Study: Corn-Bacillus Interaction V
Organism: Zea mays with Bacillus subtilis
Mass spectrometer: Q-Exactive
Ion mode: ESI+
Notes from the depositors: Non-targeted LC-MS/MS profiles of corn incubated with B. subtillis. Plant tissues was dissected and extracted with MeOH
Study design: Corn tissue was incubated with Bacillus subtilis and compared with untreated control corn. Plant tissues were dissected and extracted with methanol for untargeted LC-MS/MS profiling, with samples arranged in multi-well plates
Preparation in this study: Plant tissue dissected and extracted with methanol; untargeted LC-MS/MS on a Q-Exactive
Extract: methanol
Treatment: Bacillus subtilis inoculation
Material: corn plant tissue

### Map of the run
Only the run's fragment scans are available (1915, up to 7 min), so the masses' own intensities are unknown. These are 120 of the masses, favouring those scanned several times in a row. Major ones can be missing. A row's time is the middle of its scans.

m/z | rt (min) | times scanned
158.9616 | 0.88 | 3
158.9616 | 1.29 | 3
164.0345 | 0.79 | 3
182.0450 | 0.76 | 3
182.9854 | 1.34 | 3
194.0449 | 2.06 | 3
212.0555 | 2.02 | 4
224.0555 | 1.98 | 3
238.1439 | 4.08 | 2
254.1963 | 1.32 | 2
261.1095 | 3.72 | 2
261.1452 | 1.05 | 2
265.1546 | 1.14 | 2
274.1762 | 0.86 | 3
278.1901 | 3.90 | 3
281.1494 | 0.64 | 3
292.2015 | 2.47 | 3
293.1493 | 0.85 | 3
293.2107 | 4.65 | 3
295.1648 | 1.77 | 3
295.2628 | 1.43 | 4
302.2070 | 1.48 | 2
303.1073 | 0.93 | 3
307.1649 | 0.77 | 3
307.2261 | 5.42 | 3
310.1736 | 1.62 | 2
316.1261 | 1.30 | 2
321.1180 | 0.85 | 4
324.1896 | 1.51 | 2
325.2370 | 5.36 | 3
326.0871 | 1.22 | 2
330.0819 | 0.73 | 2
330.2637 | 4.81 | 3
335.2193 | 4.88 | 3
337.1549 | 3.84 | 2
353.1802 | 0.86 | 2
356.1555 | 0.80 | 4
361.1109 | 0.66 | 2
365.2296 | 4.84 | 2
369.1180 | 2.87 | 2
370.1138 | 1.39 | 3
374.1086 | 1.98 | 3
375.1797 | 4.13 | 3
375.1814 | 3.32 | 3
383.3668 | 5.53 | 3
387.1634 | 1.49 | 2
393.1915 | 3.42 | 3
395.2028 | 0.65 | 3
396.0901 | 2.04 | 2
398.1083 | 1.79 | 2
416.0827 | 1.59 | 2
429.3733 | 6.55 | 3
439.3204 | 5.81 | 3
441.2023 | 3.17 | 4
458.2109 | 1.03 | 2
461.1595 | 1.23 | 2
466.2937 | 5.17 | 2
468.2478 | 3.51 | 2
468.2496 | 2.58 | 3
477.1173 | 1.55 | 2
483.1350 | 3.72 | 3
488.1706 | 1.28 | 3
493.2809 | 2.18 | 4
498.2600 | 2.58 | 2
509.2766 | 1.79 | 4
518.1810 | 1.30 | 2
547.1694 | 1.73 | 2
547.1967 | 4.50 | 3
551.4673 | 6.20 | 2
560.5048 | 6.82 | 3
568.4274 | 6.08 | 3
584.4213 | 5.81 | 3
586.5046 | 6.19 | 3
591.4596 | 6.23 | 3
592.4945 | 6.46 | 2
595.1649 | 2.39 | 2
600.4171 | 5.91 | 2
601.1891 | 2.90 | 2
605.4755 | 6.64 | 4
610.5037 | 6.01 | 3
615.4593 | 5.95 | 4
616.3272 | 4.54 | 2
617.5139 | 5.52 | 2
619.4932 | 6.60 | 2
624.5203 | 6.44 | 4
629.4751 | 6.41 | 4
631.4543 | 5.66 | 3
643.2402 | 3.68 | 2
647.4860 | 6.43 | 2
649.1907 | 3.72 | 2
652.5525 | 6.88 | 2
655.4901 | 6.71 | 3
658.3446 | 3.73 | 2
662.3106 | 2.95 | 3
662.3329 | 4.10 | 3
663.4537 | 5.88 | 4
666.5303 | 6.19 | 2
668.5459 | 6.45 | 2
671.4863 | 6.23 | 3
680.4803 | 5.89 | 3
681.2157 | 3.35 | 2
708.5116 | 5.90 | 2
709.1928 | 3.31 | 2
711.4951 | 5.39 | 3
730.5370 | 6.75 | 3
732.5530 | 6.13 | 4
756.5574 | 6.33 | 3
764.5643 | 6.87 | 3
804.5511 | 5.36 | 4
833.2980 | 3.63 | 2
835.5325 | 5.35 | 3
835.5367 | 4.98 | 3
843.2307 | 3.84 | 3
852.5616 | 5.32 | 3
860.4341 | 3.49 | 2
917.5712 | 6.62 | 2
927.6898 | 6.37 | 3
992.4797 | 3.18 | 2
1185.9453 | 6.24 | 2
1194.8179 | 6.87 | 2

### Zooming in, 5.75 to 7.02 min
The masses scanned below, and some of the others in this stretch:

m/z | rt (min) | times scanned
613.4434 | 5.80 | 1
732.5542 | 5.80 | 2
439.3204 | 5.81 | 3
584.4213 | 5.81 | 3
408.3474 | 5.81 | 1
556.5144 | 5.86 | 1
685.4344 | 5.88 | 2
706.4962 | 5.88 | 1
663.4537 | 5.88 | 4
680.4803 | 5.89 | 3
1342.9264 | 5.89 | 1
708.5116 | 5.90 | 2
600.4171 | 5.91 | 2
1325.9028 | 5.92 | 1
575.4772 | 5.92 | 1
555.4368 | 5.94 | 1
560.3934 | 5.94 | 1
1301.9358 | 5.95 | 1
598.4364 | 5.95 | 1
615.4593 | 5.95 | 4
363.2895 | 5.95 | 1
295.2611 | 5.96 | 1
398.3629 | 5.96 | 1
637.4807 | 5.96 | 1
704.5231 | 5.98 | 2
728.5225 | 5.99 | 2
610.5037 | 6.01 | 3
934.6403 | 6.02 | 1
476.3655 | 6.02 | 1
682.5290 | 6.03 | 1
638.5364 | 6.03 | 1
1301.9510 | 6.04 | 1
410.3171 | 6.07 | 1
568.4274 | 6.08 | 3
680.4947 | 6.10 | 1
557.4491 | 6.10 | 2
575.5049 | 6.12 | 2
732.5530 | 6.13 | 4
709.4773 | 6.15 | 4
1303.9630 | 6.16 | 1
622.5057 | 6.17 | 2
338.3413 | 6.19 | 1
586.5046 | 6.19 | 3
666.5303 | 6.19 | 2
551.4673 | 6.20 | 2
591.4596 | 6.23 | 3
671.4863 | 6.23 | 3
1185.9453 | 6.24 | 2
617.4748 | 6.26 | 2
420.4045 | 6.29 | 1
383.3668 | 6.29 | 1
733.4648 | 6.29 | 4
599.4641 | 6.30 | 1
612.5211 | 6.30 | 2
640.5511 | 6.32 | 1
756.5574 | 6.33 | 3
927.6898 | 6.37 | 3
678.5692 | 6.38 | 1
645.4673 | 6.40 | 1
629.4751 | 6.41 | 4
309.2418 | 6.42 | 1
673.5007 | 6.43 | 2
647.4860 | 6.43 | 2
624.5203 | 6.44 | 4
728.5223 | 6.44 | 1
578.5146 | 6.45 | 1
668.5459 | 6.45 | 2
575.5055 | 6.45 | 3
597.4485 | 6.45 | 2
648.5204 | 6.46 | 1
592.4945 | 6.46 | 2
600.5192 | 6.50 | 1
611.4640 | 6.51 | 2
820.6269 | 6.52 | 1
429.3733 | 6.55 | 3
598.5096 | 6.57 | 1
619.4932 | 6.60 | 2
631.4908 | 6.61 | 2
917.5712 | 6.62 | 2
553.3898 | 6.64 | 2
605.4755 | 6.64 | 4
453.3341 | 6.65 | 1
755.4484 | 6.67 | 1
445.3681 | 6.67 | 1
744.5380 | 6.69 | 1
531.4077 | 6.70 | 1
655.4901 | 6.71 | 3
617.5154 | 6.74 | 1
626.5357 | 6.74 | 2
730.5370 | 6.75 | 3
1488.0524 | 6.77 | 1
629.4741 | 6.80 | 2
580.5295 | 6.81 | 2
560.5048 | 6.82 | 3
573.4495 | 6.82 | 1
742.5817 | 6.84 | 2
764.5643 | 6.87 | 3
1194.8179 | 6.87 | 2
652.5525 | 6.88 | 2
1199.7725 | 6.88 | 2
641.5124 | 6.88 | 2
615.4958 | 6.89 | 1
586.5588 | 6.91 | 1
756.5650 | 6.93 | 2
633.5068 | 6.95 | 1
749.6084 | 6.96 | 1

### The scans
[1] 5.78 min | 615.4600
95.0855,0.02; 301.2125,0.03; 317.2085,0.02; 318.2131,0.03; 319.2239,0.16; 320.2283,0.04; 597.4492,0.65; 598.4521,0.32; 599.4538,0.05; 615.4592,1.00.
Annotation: Ion C36H64NaO6+, likely [M+Na]+ of C36H64O6; structure open. (p = 0.81).
Fragment ions: 319.2239 C18H32NaO3+; 597.4492 C36H62NaO5+ loss of H2O; 615.4592 C36H64NaO6+ precursor

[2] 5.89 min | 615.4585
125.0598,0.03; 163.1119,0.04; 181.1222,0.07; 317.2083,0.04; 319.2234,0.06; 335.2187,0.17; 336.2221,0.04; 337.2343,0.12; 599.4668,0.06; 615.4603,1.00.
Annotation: Ion C36H64NaO6+, likely [M+Na]+ of C36H64O6; structure open. This scan alone may not settle the call. (p = 0.72).
Fragment ions: 125.0598 C7H9O2+; 163.1119 C11H15O+; 181.1222 C11H17O2+; 317.2083 C18H30NaO3+; 319.2234 C18H32NaO3+; 335.2187 C18H32NaO4+; 337.2343 C18H34NaO4+; 615.4603 C36H64NaO6+ precursor

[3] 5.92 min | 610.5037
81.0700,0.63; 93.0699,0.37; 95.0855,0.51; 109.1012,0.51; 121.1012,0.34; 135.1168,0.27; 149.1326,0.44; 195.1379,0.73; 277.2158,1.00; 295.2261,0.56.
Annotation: Elutes with scan 1, and together they fit one molecule, C36H64O6, as [M+Na]+ there and [M+NH4]+ here. That would make the ion C36H68NO6+.
Fragment ions: 81.0700 C6H9+; 93.0699 C7H9+; 95.0855 C7H11+; 109.1012 C8H13+; 121.1012 C9H13+; 135.1168 C10H15+; 149.1326 C11H17+; 195.1379 C12H19O2+; 277.2158 C18H29O2+; 295.2261 C18H31O3+

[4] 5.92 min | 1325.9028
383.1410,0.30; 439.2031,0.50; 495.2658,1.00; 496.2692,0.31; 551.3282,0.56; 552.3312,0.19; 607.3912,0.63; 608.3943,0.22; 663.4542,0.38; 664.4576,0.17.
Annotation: Ion formula probably C84H127O8P2+. Another ion of the same compound would help confirm this. Some main peaks are unassigned, so the spectrum may be mixed.

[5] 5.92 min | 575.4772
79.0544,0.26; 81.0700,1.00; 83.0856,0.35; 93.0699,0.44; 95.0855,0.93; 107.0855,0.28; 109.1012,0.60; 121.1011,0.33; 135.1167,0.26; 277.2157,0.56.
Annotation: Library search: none. Formula candidates: C35H63N2O4+ 0.51; C38H64NaO2+ 0.11. Under C35H63N2O4+: fragments: 277.2157 C18H29O2+, 135.1167 C10H15+, 121.1011 C9H13+, 109.1012 C8H13+, 107.0855 C8H11+, 95.0855 C7H11+, 93.0699 C7H9+, 83.0856 C6H11+, 81.0700 C6H9+, 79.0544 C6H7+.

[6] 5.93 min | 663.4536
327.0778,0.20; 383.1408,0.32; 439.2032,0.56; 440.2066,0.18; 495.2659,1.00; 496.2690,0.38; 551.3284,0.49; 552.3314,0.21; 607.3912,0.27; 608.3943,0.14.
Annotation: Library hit: Tris(2,4-di-tert-butylphenyl)phosphate; C42H63O4P; [M+H]+; CC(C)(C)c1ccc(OP(=O)(Oc2ccc(C(C)(C)C)cc2C(C)(C)C)Oc2ccc(C(C)(C)C)cc2C(C)(C)C)c(C(C)(C)C)c1. Belongs to Organic acids and derivatives / Organic phosphoric acids and derivatives.
Fragment ions: 327.0778 C18H16O4P+; 383.1408 C22H24O4P+; 439.2032 C26H32O4P+; 495.2659 C30H40O4P+; 551.3284 C34H48O4P+; 607.3912 C38H56O4P+ loss of C4H8

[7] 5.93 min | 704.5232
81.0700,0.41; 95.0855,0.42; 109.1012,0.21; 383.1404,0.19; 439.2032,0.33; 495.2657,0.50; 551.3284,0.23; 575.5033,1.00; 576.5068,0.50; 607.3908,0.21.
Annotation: Tentatively CCCCC=CCC=CCCCCCCCC(=O)OC(COC(=O)CCCCCCCCCCCCCCCC)COP(=O)(O)OC or a related isomer (C38H71O8P, [M+NH4]+). (p = 0.52). Class: Glycerophospholipids.
Fragment ions: 81.0700 C6H9+; 95.0855 C7H11+; 109.1012 C8H13+; 575.5033 C37H67O4+

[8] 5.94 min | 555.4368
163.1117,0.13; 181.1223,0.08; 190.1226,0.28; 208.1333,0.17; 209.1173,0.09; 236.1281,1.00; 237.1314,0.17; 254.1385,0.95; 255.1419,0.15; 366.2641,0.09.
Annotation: Ion formula probably C31H59N2O6+. (p = 0.57).
Fragment ions: 163.1117 C11H15O+; 181.1223 C11H17O2+; 190.1226 C12H16NO+; 208.1333 C12H18NO2+; 209.1173 C12H17O3+; 236.1281 C13H18NO3+; 254.1385 C13H20NO4+; 366.2641 C21H36NO4+

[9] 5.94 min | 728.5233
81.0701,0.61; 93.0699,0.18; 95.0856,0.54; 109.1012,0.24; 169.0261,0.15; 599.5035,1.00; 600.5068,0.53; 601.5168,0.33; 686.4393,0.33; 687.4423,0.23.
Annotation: [M+NH4]+ of C40H71O8P; probably CCCCCC=CCC=CCCCCCCCC(=O)OCC(COP(=O)(O)OC)OC(=O)CCCCCCCC=CCC=CCCCCC or a near isomer. (p = 0.71).
Fragment ions: 81.0701 C6H9+; 93.0699 C7H9+; 95.0856 C7H11+; 109.1012 C8H13+; 169.0261 C4H10O5P+; 599.5035 C39H67O4+; 601.5168 C39H69O4+

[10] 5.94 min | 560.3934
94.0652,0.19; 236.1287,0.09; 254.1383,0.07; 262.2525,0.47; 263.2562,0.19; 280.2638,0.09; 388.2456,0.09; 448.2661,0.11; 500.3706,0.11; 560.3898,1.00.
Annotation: Ion C31H55NNaO6+, likely [M+Na]+ of C31H55NO6; structure open. This scan alone may not settle the call. (p = 0.77).
Fragment ions: 94.0652 C6H8N+; 236.1287 C13H18NO3+; 254.1383 C13H20NO4+; 262.2525 C18H32N+; 280.2638 C18H34NO+; 388.2456 C21H35NNaO4+; 448.2661 C23H39NNaO6+; 500.3706 C29H51NNaO4+ loss of C2H4O2; 560.3898 C31H55NNaO6+ precursor

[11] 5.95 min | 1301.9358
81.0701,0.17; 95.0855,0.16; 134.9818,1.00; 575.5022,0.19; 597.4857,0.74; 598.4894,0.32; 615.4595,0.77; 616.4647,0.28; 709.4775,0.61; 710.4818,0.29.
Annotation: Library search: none. No formula scored well. Fragments with one fitting formula: 95.0855 C7H11+, 81.0701 C6H9+.

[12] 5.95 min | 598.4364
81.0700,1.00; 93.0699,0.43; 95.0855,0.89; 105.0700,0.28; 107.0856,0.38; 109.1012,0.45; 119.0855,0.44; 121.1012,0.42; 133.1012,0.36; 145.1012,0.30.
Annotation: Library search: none. No formula scored well. Fragments with one fitting formula: 145.1012 C11H13+, 133.1012 C10H13+, 121.1012 C9H13+, 119.0855 C9H11+, 109.1012 C8H13+, 107.0856 C8H11+, 105.0700 C8H9+, 95.0855 C7H11+, 93.0699 C7H9+, 81.0700 C6H9+.

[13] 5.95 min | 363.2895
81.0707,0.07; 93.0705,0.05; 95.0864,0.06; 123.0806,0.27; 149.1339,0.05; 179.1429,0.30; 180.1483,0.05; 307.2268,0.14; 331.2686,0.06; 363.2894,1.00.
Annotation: Tentatively methyl 11-(3,4-dimethyl-5-pentylfuran-2-yl)undec-10-enoate, CCCCCc1oc(C=CCCCCCCCCC(=O)OC)c(C)c1C or a related isomer (C23H38O3, [M+H]+). (p = 0.53). Class: Fatty Acyls.
Fragment ions: 81.0707 C6H9+; 93.0705 C7H9+; 95.0864 C7H11+; 123.0806 C8H11O+; 179.1429 C12H19O+; 307.2268 C19H31O3+ loss of C4H8; 363.2894 C23H39O3+ precursor

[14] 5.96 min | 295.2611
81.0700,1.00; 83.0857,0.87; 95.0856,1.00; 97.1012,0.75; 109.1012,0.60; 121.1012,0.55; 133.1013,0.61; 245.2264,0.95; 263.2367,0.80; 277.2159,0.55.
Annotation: Ion C19H35O2+, likely [M+H]+ of C19H34O2; structure open. (p = 0.83). Class: Fatty Acyls.
Fragment ions: 81.0700 C6H9+; 83.0857 C6H11+; 95.0856 C7H11+; 97.1012 C7H13+; 109.1012 C8H13+; 121.1012 C9H13+; 133.1013 C10H13+; 245.2264 C18H29+; 263.2367 C18H31O+ loss of CH4O

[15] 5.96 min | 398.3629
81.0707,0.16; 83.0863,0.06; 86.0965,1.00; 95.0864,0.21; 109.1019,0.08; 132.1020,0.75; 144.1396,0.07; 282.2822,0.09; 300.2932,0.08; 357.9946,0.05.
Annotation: Level 3: C24H47NO3 | [M+H]+ | CCCCCCCCCCCCCCCCCC(=O)NC(CC(C)C)C(=O)O or isomer Chain isomers are possible.
Fragment ions: 81.0707 C6H9+; 83.0863 C6H11+; 86.0965 C5H12N+; 95.0864 C7H11+; 109.1019 C8H13+; 132.1020 C6H14NO2+

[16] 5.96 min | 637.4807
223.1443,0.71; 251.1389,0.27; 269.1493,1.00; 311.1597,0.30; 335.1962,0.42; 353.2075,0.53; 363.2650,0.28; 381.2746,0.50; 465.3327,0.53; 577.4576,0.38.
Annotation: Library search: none. Formula candidates: C36H65N2O7+ 0.14. Losses from the precursor: C2H4O2 to 577.4576.

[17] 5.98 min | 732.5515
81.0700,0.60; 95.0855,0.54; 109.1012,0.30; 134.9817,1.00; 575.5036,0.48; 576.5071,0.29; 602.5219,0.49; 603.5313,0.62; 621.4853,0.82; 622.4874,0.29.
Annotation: Ion formula probably C40H79NO8P+. (p = 0.76).
Fragment ions: 81.0700 C6H9+; 95.0855 C7H11+; 109.1012 C8H13+; 575.5036 C37H67O4+; 603.5313 C39H71O4+; 621.4853 C34H70O7P+

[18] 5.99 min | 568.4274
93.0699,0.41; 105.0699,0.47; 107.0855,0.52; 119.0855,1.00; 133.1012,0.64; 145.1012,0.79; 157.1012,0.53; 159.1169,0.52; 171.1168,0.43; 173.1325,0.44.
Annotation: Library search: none. Formula candidates: C36H59NO2P+ 0.08. Fragments with one fitting formula: 173.1325 C13H17+, 171.1168 C13H15+, 159.1169 C12H15+, 157.1012 C12H13+, 145.1012 C11H13+, 133.1012 C10H13+, 119.0855 C9H11+, 107.0855 C8H11+, 105.0699 C8H9+, 93.0699 C7H9+.

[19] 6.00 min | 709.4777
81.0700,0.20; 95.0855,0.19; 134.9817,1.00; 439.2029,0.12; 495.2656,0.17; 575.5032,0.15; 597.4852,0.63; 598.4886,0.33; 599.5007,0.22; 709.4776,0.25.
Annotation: Ion C38H71NaO8P+, likely [M+Na]+ of C38H71O8P; structure open. (p = 0.90). Class: Glycerophospholipids.
Fragment ions: 81.0700 C6H9+; 95.0855 C7H11+; 134.9817 CH5NaO4P+; 599.5007 C37H68NaO4+; 709.4776 C38H71NaO8P+ precursor

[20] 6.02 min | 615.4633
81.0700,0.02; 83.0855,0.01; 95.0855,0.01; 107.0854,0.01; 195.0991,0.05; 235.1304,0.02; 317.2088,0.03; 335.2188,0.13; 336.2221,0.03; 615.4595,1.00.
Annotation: Ion C36H64NaO6+, likely [M+Na]+ of C36H64O6; structure open. Another ion of the same compound would help confirm this. (p = 0.86).
Fragment ions: 81.0700 C6H9+; 83.0855 C6H11+; 95.0855 C7H11+; 107.0854 C8H11+; 195.0991 C9H16NaO3+; 235.1304 C12H20NaO3+; 317.2088 C18H30NaO3+; 335.2188 C18H32NaO4+; 615.4595 C36H64NaO6+ precursor

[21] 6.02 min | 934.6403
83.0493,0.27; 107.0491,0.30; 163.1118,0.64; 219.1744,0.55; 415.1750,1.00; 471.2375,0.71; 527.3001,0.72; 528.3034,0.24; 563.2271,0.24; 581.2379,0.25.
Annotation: [M+NH4]+ of C56H84O10, probably CC(C)(C)c1cc(CCC(=O)OCC(CO)(COC(=O)CCc2cc(C(C)(C)C)c(O)c(C(C)(C)C)c2)COC(=O)CCc2cc(C(C)(C)C)c(O)c(C(C)(C)C)c2)cc(C(C)(C)C)c1O. (p = 0.75).
Fragment ions: 83.0493 C5H7O+; 107.0491 C7H7O+ hydroxybenzyl; 163.1118 C11H15O+; 219.1744 C15H23O+; 415.1750 C23H27O7+; 471.2375 C27H35O7+; 527.3001 C31H43O7+; 581.2379 C32H37O10+
Possible structures for C56H84O10 [M+NH4]+ (probability): 75% CC(C)(C)c1cc(CCC(=O)OCC(CO)(COC(=O)CCc2cc(C(C)(C)C)c(O)c(C(C)(C)C)c2)COC(=O)CCc2cc(C(C)(C)C)c(O)c(C(C)(C)C)c2)cc(C(C)(C)C)c1O; 25% not listed

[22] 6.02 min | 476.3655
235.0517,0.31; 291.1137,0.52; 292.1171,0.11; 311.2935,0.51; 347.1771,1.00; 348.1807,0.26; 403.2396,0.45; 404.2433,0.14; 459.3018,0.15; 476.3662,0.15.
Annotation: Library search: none. No formula scored well.

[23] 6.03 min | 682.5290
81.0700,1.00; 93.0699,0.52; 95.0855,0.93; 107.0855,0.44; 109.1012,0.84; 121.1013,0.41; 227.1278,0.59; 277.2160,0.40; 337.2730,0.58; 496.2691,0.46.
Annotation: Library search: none. Formula candidates: C39H72NO8+ 0.11. Fragments with one fitting formula: 121.1013 C9H13+, 109.1012 C8H13+, 107.0855 C8H11+, 95.0855 C7H11+, 93.0699 C7H9+, 81.0700 C6H9+.

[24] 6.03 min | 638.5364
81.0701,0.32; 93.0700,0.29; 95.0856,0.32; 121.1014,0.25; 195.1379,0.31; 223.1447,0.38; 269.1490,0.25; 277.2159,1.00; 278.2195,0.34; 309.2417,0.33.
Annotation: Ion formula probably C38H72NO6+. (p = 0.55).
Fragment ions: 81.0701 C6H9+; 93.0700 C7H9+; 95.0856 C7H11+; 121.1014 C9H13+; 195.1379 C12H19O2+; 277.2159 C18H29O2+; 309.2417 C19H33O3+

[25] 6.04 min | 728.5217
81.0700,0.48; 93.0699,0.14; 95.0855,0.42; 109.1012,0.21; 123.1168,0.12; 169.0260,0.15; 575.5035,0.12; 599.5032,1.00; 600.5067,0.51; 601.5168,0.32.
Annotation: [M+NH4]+ of C40H71O8P; probably CCCCCC=CCC=CCCCCCCCC(=O)OCC(COP(=O)(O)OC)OC(=O)CCCCCCCC=CCC=CCCCCC or a near isomer. (p = 0.72).
Fragment ions: 81.0700 C6H9+; 93.0699 C7H9+; 95.0855 C7H11+; 109.1012 C8H13+; 123.1168 C9H15+; 169.0260 C4H10O5P+; 575.5035 C37H67O4+; 599.5032 C39H67O4+; 601.5168 C39H69O4+

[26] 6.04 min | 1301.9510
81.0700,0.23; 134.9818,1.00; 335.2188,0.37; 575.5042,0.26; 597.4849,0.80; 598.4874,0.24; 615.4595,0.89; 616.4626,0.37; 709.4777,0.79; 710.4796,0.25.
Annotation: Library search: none. No formula scored well. Fragments with one fitting formula: 81.0700 C6H9+.

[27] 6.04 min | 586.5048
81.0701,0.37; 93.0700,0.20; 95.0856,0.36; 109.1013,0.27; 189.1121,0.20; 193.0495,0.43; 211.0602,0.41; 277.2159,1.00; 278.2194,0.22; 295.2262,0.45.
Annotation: Ion formula probably C34H68NO6+. This spectrum alone may not be enough to confirm it. (p = 0.53).
Fragment ions: 81.0701 C6H9+; 93.0700 C7H9+; 95.0856 C7H11+; 109.1013 C8H13+; 189.1121 C9H17O4+; 277.2159 C18H29O2+; 295.2262 C18H31O3+

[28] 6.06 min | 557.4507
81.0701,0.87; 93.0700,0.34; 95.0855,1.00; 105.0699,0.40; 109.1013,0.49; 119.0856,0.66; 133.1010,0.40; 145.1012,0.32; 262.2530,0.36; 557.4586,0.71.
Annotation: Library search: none. Formula candidates: C31H61N2O6+ 0.62. The first would be C31H60N2O6 as [M+H]+. Under C31H61N2O6+: peaks explained: 262.2530 C18H32N+, 145.1012 C11H13+, 133.1010 C10H13+, 119.0856 C9H11+, 109.1013 C8H13+, 105.0699 C8H9+, 95.0855 C7H11+, 93.0700 C7H9+, 81.0701 C6H9+.

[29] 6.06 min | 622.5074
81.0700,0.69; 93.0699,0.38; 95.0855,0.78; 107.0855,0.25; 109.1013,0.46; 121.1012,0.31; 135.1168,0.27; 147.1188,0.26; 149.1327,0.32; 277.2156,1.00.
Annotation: Ion formula probably C37H68NO6+. (p = 0.52).
Fragment ions: 81.0700 C6H9+; 93.0699 C7H9+; 95.0855 C7H11+; 107.0855 C8H11+; 109.1013 C8H13+; 121.1012 C9H13+; 135.1168 C10H15+; 149.1327 C11H17+; 277.2156 C18H29O2+
Possible structures for C37H64O6 [M+NH4]+ (probability): 22% CCCCCC1OC1CC=CCCCCCCCC(=O)OCOC(=O)CCCCCCCC=CCC1OC1CCCCC; 78% not listed

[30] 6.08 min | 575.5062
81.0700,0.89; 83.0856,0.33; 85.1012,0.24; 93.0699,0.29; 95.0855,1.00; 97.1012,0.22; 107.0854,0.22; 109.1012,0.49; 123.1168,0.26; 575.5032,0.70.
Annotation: Ion C37H67O4+, likely [M+H-H2O]+ of C37H68O5; structure open. (p = 0.91). Class: Glycerolipids.
Fragment ions: 81.0700 C6H9+; 83.0856 C6H11+; 85.1012 C6H13+; 93.0699 C7H9+; 95.0855 C7H11+; 97.1012 C7H13+; 107.0854 C8H11+; 109.1012 C8H13+; 123.1168 C9H15+; 575.5032 C37H67O4+ precursor

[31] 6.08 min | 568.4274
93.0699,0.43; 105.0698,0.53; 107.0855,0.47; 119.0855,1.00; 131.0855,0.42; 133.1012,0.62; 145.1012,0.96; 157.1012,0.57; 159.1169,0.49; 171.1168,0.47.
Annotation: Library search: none. Formula candidates: C36H59NO2P+ 0.08. Fragments with one fitting formula: 171.1168 C13H15+, 159.1169 C12H15+, 157.1012 C12H13+, 145.1012 C11H13+, 133.1012 C10H13+, 131.0855 C10H11+, 119.0855 C9H11+, 107.0855 C8H11+, 105.0698 C8H9+, 93.0699 C7H9+.

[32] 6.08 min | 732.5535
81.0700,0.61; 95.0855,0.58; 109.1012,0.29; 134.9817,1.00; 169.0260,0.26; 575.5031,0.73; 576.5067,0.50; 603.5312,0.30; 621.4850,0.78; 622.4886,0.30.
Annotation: Ion formula probably C40H79NO8P+. (p = 0.76).
Fragment ions: 81.0700 C6H9+; 95.0855 C7H11+; 109.1012 C8H13+; 169.0260 C4H10O5P+; 575.5031 C37H67O4+; 603.5312 C39H71O4+; 621.4850 C34H70O7P+

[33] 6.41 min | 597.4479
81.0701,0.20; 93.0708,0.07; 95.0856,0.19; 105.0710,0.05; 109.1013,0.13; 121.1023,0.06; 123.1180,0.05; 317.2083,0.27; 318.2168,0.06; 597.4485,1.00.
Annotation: Ion formula probably C36H62NaO5+. (p = 0.56).
Fragment ions: 81.0701 C6H9+; 93.0708 C7H9+; 95.0856 C7H11+; 105.0710 C8H9+; 109.1013 C8H13+; 121.1023 C9H13+; 317.2083 C18H30NaO3+; 597.4485 C36H62NaO5+ precursor
Possible structures for C36H62O5 [M+Na]+ (probability): 27% CCCCCC=CCC=CCCCCCCCC(=O)OOOC(=O)CCCCCCCC=CCC=CCCCCC; 73% not listed

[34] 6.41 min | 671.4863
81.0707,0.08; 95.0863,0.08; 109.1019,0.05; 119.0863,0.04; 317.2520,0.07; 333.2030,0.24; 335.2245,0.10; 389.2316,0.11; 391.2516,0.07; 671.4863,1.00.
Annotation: Ion formula probably C39H68NaO7+.
Fragment ions: 81.0707 C6H9+; 95.0863 C7H11+; 109.1019 C8H13+; 119.0863 C9H11+; 333.2030 C18H30NaO4+; 671.4863 C39H68NaO7+ precursor

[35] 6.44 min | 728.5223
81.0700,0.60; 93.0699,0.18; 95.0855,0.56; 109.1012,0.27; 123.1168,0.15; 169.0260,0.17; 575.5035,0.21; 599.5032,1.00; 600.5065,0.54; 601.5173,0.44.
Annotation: [M+NH4]+ of C40H71O8P; probably CCCCCC=CCC=CCCCCCCCC(=O)OCC(COP(=O)(O)OC)OC(=O)CCCCCCCC=CCC=CCCCCC or a near isomer. (p = 0.72).
Fragment ions: 81.0700 C6H9+; 93.0699 C7H9+; 95.0855 C7H11+; 109.1012 C8H13+; 123.1168 C9H15+; 169.0260 C4H10O5P+; 575.5035 C37H67O4+; 599.5032 C39H67O4+; 601.5173 C39H69O4+

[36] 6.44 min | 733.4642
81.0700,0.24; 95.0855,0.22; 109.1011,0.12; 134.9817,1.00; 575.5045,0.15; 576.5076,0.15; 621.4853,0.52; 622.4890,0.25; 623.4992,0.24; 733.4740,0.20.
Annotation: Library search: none. No formula scored well. Fragments with one fitting formula: 109.1011 C8H13+, 95.0855 C7H11+, 81.0700 C6H9+.

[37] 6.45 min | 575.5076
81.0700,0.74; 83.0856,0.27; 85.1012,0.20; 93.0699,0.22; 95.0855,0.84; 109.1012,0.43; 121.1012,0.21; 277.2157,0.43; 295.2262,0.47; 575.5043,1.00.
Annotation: Ion C37H67O4+, likely [M+H-H2O]+ of C37H68O5; structure open. (p = 0.90). Class: Glycerolipids.
Fragment ions: 81.0700 C6H9+; 83.0856 C6H11+; 85.1012 C6H13+; 93.0699 C7H9+; 95.0855 C7H11+; 109.1012 C8H13+; 121.1012 C9H13+; 277.2157 C18H29O2+; 295.2262 C18H31O3+; 575.5043 C37H67O4+ precursor

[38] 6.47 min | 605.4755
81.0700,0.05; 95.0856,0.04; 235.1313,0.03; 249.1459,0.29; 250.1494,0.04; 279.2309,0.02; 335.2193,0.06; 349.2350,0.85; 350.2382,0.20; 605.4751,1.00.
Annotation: Ion formula probably C35H66NaO6+. (p = 0.62).
Fragment ions: 81.0700 C6H9+; 95.0856 C7H11+; 249.1459 C13H22NaO3+; 335.2193 C18H32NaO4+; 349.2350 C19H34NaO4+; 605.4751 C35H66NaO6+ precursor

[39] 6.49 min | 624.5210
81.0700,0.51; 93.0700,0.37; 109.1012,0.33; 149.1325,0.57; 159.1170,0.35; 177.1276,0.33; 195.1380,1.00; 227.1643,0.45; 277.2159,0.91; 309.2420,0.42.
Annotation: Ion formula probably C37H70NO6+. (p = 0.81).
Fragment ions: 81.0700 C6H9+; 93.0700 C7H9+; 109.1012 C8H13+; 149.1325 C11H17+; 159.1170 C12H15+; 177.1276 C12H17O+; 195.1380 C12H19O2+; 227.1643 C13H23O3+; 277.2159 C18H29O2+; 309.2420 C19H33O3+

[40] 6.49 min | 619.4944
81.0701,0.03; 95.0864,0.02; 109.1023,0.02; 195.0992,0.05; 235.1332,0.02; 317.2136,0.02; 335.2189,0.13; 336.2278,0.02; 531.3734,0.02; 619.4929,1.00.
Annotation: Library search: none. No formula scored well. Fragments with one fitting formula: 109.1023 C8H13+, 95.0864 C7H11+, 81.0701 C6H9+.

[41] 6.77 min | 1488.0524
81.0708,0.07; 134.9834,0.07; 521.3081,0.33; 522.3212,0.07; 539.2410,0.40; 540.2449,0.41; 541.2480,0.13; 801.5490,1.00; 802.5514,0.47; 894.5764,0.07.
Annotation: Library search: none. No formula scored well. Fragments with one fitting formula: 81.0708 C6H9+.

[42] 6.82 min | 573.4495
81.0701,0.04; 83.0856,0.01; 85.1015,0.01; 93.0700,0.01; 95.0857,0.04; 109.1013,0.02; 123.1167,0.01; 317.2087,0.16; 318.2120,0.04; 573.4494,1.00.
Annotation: Ion formula probably C34H62NaO5+.
Fragment ions: 81.0701 C6H9+; 83.0856 C6H11+; 85.1015 C6H13+; 93.0700 C7H9+; 95.0857 C7H11+; 109.1013 C8H13+; 123.1167 C9H15+; 317.2087 C18H30NaO3+; 573.4494 C34H62NaO5+ precursor

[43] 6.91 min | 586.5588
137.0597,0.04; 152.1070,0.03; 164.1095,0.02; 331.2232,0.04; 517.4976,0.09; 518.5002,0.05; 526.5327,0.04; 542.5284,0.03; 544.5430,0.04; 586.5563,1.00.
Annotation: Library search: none. No formula scored well.

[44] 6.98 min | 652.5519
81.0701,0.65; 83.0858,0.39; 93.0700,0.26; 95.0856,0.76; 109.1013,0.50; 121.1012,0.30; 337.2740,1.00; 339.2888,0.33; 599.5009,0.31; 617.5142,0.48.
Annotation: Ion formula probably C39H74NO6+.
Fragment ions: 81.0701 C6H9+; 83.0858 C6H11+; 93.0700 C7H9+; 95.0856 C7H11+; 109.1013 C8H13+; 121.1012 C9H13+; 337.2740 C21H37O3+; 339.2888 C21H39O3+; 599.5009 C39H67O4+ loss of 2 H2O + NH3; 617.5142 C39H69O5+ loss of H2O + NH3

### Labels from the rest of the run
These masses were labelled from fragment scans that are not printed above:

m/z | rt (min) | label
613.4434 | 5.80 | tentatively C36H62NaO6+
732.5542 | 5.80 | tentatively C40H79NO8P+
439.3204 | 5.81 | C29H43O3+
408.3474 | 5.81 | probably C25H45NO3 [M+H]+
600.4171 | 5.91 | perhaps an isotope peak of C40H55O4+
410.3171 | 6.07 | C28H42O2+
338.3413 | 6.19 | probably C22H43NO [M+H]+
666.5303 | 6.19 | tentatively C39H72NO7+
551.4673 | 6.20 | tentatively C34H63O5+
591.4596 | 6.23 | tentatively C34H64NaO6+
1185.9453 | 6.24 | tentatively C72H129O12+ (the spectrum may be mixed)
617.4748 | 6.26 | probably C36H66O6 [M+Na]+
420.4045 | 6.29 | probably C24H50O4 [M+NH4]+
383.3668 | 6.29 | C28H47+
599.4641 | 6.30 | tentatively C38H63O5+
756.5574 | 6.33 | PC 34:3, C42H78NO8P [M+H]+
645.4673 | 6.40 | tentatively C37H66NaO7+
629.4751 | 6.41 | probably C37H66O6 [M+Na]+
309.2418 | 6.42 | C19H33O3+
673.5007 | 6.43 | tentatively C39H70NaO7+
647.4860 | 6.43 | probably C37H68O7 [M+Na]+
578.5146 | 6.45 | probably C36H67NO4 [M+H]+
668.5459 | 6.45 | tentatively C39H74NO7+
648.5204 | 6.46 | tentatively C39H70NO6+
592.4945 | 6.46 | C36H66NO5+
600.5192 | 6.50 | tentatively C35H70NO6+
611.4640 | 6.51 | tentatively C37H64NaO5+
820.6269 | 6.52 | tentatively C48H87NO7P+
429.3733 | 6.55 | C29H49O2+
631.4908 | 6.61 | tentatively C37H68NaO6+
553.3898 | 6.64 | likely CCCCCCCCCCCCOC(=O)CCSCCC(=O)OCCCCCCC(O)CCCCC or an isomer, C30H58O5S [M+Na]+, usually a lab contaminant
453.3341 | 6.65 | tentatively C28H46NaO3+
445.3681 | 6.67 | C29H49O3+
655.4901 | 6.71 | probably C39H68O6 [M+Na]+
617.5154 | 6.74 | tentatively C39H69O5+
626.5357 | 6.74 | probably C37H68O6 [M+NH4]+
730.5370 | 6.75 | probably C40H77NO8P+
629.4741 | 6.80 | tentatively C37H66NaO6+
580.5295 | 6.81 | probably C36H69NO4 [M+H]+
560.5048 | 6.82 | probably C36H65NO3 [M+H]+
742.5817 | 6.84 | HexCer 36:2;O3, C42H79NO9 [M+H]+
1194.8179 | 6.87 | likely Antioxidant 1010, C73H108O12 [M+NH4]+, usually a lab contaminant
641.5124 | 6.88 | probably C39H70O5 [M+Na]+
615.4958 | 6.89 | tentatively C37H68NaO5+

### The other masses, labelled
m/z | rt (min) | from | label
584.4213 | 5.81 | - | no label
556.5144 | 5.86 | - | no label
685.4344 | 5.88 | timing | probably [M+Na]+ of the molecule that gives 663.4537 (putatively Tris(2,4-di-tert-butylphenyl)phosphate), usually a lab contaminant
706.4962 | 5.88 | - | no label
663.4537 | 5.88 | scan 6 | putatively Tris(2,4-di-tert-butylphenyl)phosphate, C42H63O4P [M+H]+, usually a lab contaminant
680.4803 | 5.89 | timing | probably [M+NH4]+ of the molecule that gives 663.4537 (putatively Tris(2,4-di-tert-butylphenyl)phosphate), usually a lab contaminant
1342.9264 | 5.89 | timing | probably [2M+NH4]+ of the molecule that gives 663.4537 (putatively Tris(2,4-di-tert-butylphenyl)phosphate), usually a lab contaminant
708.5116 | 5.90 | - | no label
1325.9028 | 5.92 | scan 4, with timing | probably [2M+H]+ of the molecule that gives 663.4537 (putatively Tris(2,4-di-tert-butylphenyl)phosphate), usually a lab contaminant
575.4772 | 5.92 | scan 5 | no label
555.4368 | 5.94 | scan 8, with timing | probably [M+NH4]+ of the molecule that gives 560.3934 (C31H55NO6)
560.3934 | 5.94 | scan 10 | probably C31H55NO6 [M+Na]+
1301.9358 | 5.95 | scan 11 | no label
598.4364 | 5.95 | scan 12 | no label
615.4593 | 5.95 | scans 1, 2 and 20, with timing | probably [M+Na]+ of the molecule that gives 610.5037 (C36H64O6)
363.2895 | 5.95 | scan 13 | tentatively methyl 11-(3,4-dimethyl-5-pentylfuran-2-yl)undec-10-enoate or an isomer, C23H38O3 [M+H]+
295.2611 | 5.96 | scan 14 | probably C19H34O2 [M+H]+
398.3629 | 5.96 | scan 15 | tentatively CCCCCCCCCCCCCCCCCC(=O)NC(CC(C)C)C(=O)O or an isomer, C24H47NO3 [M+H]+
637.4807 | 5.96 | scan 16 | no label
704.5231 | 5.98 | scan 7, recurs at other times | tentatively CCCCC=CCC=CCCCCCCCC(=O)OC(COC(=O)CCCCCCCCCCCCCCCC)COP(=O)(O)OC or an isomer, C38H71O8P [M+NH4]+ (perhaps background, or a peak's tail)
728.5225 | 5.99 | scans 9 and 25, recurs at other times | likely CCCCCC=CCC=CCCCCCCCC(=O)OCC(COP(=O)(O)OC)OC(=O)CCCCCCCC=CCC=CCCCCC or an isomer, C40H71O8P [M+NH4]+ (perhaps background, or a peak's tail)
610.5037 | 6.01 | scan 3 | probably C36H64O6 [M+NH4]+
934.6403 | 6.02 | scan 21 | likely CC(C)(C)c1cc(CCC(=O)OCC(CO)(COC(=O)CCc2cc(C(C)(C)C)c(O)c(C(C)(C)C)c2)COC(=O)CCc2cc(C(C)(C)C)c(O)c(C(C)(C)C)c2)cc(C(C)(C)C)c1O, C56H84O10 [M+NH4]+, usually a lab contaminant
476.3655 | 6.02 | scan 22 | no label
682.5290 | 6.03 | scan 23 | no label
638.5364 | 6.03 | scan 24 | tentatively C38H72NO6+
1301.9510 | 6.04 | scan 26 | no label
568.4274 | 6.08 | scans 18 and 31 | no label
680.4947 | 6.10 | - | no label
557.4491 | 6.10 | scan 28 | no label
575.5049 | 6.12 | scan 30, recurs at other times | probably C37H68O5 [M+H-H2O]+ (perhaps background, or a peak's tail)
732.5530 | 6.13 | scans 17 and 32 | tentatively C40H79NO8P+
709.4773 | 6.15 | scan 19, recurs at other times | probably C38H71O8P [M+Na]+ (perhaps background, or a peak's tail)
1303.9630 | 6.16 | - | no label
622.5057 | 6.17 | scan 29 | tentatively C37H68NO6+
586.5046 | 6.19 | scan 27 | tentatively C34H68NO6+
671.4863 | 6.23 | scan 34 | tentatively C39H68NaO7+
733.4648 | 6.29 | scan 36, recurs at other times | no label (perhaps background, or a peak's tail)
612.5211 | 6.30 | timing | probably [M+NH4]+ of the molecule that gives 617.4748 (C36H66O6)
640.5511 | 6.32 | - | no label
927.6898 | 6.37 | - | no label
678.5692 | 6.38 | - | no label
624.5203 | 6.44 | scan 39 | tentatively C37H70NO6+
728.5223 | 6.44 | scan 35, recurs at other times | likely CCCCCC=CCC=CCCCCCCCC(=O)OCC(COP(=O)(O)OC)OC(=O)CCCCCCCC=CCC=CCCCCC or an isomer, C40H71O8P [M+NH4]+ (perhaps background, or a peak's tail)
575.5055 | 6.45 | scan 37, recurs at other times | probably C37H68O5 [M+H-H2O]+ (perhaps background, or a peak's tail)
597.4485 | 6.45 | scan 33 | tentatively C36H62NaO5+
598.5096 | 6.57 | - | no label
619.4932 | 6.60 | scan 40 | no label
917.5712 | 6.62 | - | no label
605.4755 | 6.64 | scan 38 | tentatively C35H66NaO6+
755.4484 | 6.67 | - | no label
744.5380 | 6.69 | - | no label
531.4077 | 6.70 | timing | probably [M+H]+ of the molecule that gives 553.3898 (likely CCCCCCCCCCCCOC(=O)CCSCCC(=O)OCCCCCCC(O)CCCCC or an isomer), usually a lab contaminant
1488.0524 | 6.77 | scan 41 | no label
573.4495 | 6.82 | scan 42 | tentatively C34H62NaO5+
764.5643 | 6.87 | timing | probably [M+Na]+ of the molecule that gives 742.5817 (HexCer 36:2;O3)
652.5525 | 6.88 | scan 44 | tentatively C39H74NO6+
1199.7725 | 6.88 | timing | probably [M+Na]+ of the molecule that gives 1194.8179 (likely Antioxidant 1010), usually a lab contaminant
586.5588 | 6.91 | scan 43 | no label
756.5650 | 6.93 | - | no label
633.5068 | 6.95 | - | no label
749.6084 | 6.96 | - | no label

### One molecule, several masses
- At 5.88 min, 5 masses probably come from one molecule, putatively Tris(2,4-di-tert-butylphenyl)phosphate (C42H63O4P), usually a lab contaminant: 663.4537 [M+H]+, 685.4344 [M+Na]+, 680.4803 [M+NH4]+, 1325.9028 [2M+H]+ and 1342.9264 [2M+NH4]+.
- At 5.94 min, 2 masses probably come from one molecule, C31H55NO6: 560.3934 [M+Na]+ and 555.4368 [M+NH4]+.
- At 6.01 min, 2 masses probably come from one molecule, C36H64O6: 610.5037 [M+NH4]+ and 615.4593 [M+Na]+.
- At 6.26 min, 2 masses probably come from one molecule, C36H66O6: 617.4748 [M+Na]+ and 612.5211 [M+NH4]+.
- At 6.64 min, 2 masses probably come from one molecule, likely CCCCCCCCCCCCOC(=O)CCSCCC(=O)OCCCCCCC(O)CCCCC or an isomer (C30H58O5S), usually a lab contaminant: 553.3898 [M+Na]+ and 531.4077 [M+H]+.
- At 6.84 min, 2 masses probably come from one molecule, HexCer 36:2;O3 (C42H79NO9): 742.5817 [M+H]+ and 764.5643 [M+Na]+.
- At 6.87 min, 2 masses probably come from one molecule, likely Antioxidant 1010 (C73H108O12), usually a lab contaminant: 1194.8179 [M+NH4]+ and 1199.7725 [M+Na]+.